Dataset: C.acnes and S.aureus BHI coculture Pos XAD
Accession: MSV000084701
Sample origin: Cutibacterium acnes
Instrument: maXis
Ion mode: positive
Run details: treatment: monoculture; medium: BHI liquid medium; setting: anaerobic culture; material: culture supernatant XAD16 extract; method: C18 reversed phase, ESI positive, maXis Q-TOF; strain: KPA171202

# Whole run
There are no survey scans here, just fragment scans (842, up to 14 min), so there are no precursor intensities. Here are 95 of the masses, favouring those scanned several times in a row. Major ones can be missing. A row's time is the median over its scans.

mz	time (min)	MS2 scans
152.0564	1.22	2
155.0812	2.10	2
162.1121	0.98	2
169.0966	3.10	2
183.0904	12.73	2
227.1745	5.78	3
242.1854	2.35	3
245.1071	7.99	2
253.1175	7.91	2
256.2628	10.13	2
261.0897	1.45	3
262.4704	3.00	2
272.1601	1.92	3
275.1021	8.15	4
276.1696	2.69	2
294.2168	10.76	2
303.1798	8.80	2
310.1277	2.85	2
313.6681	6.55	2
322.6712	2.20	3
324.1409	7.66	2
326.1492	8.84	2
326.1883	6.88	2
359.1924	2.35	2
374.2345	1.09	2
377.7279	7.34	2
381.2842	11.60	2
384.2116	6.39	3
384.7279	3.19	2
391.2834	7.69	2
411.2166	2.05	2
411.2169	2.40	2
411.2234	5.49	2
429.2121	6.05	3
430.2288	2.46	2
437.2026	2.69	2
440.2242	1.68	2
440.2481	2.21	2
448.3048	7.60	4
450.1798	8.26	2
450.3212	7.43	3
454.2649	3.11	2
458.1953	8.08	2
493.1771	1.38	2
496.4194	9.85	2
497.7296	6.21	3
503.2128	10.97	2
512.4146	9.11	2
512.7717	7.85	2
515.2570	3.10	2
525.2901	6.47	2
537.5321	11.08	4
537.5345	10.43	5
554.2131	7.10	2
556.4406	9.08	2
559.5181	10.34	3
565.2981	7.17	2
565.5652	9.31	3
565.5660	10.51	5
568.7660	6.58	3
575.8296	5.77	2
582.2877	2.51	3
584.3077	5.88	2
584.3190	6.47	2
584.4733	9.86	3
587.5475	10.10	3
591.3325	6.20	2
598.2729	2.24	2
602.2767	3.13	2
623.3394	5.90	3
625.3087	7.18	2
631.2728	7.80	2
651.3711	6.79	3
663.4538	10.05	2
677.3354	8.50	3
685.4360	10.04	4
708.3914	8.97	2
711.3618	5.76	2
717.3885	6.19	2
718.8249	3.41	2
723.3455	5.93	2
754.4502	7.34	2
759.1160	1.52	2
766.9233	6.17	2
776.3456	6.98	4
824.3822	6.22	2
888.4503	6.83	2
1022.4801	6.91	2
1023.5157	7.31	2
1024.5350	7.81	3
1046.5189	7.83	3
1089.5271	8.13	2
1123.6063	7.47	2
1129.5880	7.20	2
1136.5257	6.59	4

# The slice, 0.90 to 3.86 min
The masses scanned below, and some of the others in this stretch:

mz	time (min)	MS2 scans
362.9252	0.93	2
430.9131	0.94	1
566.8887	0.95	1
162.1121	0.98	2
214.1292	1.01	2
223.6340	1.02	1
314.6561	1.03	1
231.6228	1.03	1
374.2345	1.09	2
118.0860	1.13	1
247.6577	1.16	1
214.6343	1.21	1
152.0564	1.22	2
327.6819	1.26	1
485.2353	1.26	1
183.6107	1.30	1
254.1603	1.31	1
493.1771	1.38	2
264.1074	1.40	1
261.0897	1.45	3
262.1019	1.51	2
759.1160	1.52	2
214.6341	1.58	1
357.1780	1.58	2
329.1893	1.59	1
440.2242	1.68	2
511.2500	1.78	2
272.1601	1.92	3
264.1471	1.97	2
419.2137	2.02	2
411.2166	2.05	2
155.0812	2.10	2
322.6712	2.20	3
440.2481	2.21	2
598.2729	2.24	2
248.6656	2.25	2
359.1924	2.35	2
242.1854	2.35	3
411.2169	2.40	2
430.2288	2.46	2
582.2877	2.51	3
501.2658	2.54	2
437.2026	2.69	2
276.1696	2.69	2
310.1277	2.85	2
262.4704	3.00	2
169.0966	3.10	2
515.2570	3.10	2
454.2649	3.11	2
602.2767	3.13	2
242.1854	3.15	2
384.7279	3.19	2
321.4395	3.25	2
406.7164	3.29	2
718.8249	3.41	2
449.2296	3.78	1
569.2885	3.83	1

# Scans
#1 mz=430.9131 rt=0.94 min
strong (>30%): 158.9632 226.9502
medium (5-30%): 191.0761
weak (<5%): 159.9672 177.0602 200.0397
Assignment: Reads as salt cluster ion.

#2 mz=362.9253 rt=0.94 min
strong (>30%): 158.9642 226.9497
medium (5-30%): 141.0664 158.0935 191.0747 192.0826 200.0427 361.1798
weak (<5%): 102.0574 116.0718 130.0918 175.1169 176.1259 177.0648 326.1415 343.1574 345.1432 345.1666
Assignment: Reads as salt cluster ion.

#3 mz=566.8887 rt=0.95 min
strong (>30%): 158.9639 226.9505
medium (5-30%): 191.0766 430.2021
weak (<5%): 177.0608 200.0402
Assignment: Reads as salt cluster ion. A better scan would help confirm this.

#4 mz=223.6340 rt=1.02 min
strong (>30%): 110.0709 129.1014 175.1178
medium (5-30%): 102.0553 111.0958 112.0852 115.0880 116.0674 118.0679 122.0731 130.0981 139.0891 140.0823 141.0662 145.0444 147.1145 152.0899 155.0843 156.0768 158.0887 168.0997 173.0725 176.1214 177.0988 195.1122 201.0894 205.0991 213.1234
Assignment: Unassigned.

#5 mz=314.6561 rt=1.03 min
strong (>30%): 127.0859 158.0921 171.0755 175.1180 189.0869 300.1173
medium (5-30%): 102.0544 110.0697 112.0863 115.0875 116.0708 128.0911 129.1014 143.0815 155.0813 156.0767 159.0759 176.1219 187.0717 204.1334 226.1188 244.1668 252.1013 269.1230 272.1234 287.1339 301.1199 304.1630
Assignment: Low-mass fragments fit 112.0863 C5H10N3+, 102.0544 C4H8NO2+.

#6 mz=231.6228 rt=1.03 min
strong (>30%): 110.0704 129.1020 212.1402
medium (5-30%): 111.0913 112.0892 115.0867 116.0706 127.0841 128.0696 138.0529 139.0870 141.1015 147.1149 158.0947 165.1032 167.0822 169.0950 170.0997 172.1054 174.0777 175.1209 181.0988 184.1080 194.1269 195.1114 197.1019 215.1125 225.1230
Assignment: No confident match or formula.

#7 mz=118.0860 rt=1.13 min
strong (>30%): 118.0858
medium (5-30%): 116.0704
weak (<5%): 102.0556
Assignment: Ion formula C5H12NO2+; adduct and structure open.

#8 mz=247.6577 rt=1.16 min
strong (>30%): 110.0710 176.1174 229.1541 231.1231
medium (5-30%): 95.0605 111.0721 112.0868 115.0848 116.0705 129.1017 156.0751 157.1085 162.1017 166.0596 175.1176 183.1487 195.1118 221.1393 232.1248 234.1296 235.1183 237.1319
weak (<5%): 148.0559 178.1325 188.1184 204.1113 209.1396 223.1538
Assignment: Not annotated.

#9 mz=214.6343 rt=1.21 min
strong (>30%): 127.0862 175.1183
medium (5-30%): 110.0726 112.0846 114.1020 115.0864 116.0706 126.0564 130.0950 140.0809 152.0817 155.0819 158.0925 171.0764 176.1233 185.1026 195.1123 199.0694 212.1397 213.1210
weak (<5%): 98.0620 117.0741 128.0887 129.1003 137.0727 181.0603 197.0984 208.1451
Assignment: Not annotated.

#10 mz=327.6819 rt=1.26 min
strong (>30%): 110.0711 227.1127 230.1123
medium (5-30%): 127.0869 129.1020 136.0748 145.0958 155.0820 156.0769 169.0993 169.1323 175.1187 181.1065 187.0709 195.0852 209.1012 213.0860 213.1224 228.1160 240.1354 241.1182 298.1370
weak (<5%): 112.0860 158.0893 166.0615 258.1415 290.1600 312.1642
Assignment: Low-mass fragments fit 127.0869 C6H11N2O+.

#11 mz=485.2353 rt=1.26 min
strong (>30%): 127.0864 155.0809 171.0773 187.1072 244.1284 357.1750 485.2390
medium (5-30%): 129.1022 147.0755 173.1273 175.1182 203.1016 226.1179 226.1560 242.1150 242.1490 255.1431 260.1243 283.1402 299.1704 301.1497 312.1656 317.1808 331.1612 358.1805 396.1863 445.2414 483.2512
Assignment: Low-mass fragments fit 147.0755 C5H11N2O3+, 129.1022 C6H13N2O+.

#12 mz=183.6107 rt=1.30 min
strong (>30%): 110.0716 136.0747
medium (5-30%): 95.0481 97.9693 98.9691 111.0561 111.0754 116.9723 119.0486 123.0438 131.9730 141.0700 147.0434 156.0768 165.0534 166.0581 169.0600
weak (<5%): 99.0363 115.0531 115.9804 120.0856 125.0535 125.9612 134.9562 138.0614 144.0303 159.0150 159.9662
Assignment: No confident match or formula.

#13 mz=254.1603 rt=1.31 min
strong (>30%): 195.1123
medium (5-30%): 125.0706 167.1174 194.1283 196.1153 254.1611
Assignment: [M+H]+ of C11H19N5O2; a weak lead is Verpacamide A, NC(N)=NCCCC1NC(=O)C2CCCN2C1=O or something close to it. Likely class: Carboxylic acids and derivatives.

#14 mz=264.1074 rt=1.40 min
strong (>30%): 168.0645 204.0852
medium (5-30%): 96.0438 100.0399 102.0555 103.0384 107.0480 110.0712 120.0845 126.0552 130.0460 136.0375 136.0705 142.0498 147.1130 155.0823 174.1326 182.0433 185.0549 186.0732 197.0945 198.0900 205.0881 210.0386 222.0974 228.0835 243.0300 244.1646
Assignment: Likely formula C10H17NO7 ([M+H]+, ion C10H18NO7+).

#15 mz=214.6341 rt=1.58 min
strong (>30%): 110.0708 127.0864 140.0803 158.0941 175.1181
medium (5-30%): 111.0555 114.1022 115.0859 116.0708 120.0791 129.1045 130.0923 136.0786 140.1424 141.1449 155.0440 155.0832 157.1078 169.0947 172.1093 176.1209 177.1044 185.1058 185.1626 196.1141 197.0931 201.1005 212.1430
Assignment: Unassigned.

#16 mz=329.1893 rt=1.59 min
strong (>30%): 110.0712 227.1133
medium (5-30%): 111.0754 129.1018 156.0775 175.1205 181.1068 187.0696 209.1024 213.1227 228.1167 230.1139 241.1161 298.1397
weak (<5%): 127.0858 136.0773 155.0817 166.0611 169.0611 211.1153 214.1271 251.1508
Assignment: Best ion formula, uncertain: C13H25N6O4+.

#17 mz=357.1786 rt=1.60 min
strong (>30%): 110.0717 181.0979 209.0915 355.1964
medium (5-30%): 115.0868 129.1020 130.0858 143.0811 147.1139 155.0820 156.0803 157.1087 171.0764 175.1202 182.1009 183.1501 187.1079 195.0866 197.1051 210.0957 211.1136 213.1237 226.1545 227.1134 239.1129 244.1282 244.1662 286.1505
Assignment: Low-mass fragments fit 156.0803 C11H10N+, 143.0811 C6H11N2O2+, 115.0868 C5H11N2O+.

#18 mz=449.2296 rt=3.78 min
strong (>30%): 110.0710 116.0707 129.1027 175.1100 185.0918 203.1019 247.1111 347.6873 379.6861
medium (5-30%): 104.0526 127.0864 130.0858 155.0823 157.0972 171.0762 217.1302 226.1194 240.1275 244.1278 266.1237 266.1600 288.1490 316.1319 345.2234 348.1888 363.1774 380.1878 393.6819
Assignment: Low-mass fragments fit 129.1027 C6H13N2O+, 116.0707 C5H10NO2+.

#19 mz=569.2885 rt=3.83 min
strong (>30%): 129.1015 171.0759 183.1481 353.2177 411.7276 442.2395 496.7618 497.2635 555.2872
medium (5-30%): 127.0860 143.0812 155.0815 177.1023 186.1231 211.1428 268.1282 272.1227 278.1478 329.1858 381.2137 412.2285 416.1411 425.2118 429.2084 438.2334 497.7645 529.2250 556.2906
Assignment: Low-mass fragments fit 171.0759 C7H11N2O3+.

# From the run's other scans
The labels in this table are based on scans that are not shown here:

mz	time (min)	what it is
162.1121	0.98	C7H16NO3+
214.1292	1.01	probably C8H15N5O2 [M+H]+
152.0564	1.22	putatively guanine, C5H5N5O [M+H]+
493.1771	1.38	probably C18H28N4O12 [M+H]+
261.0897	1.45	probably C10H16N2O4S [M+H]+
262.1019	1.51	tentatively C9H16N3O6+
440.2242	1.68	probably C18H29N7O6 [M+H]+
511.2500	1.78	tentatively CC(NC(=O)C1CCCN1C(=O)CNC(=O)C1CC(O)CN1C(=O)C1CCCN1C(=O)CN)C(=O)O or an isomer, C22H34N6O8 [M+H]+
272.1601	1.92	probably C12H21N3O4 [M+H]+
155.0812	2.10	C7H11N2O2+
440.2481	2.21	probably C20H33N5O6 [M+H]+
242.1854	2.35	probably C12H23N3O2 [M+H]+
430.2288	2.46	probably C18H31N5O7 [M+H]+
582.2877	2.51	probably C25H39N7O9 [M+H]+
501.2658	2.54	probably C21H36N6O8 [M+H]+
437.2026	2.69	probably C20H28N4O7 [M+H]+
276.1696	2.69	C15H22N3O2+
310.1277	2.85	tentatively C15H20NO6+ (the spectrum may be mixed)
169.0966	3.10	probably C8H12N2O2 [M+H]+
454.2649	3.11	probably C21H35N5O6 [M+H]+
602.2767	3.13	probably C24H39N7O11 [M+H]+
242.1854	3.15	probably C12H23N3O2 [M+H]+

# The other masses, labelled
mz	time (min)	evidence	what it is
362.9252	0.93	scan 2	probably a salt cluster ion
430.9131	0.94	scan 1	probably a salt cluster ion
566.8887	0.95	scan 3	probably a salt cluster ion
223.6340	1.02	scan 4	unknown
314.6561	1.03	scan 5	unknown
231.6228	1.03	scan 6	unknown
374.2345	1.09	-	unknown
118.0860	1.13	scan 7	probably C5H12NO2+
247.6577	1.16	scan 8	unknown
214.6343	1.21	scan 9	unknown
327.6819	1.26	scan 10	unknown
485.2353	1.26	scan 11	unknown
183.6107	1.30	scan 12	unknown
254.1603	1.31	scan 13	tentatively Verpacamide A or an isomer, C11H19N5O2 [M+H]+
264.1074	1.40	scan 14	probably C10H17NO7 [M+H]+
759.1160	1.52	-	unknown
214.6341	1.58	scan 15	unknown
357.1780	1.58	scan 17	unknown
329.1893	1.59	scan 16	tentatively C13H25N6O4+
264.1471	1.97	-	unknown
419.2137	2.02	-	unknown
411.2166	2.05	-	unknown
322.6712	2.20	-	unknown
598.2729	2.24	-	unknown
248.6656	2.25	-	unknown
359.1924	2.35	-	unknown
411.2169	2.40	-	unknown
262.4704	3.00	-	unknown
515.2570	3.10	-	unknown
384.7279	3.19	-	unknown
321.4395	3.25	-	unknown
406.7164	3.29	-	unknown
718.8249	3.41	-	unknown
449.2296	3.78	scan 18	unknown
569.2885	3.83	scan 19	unknown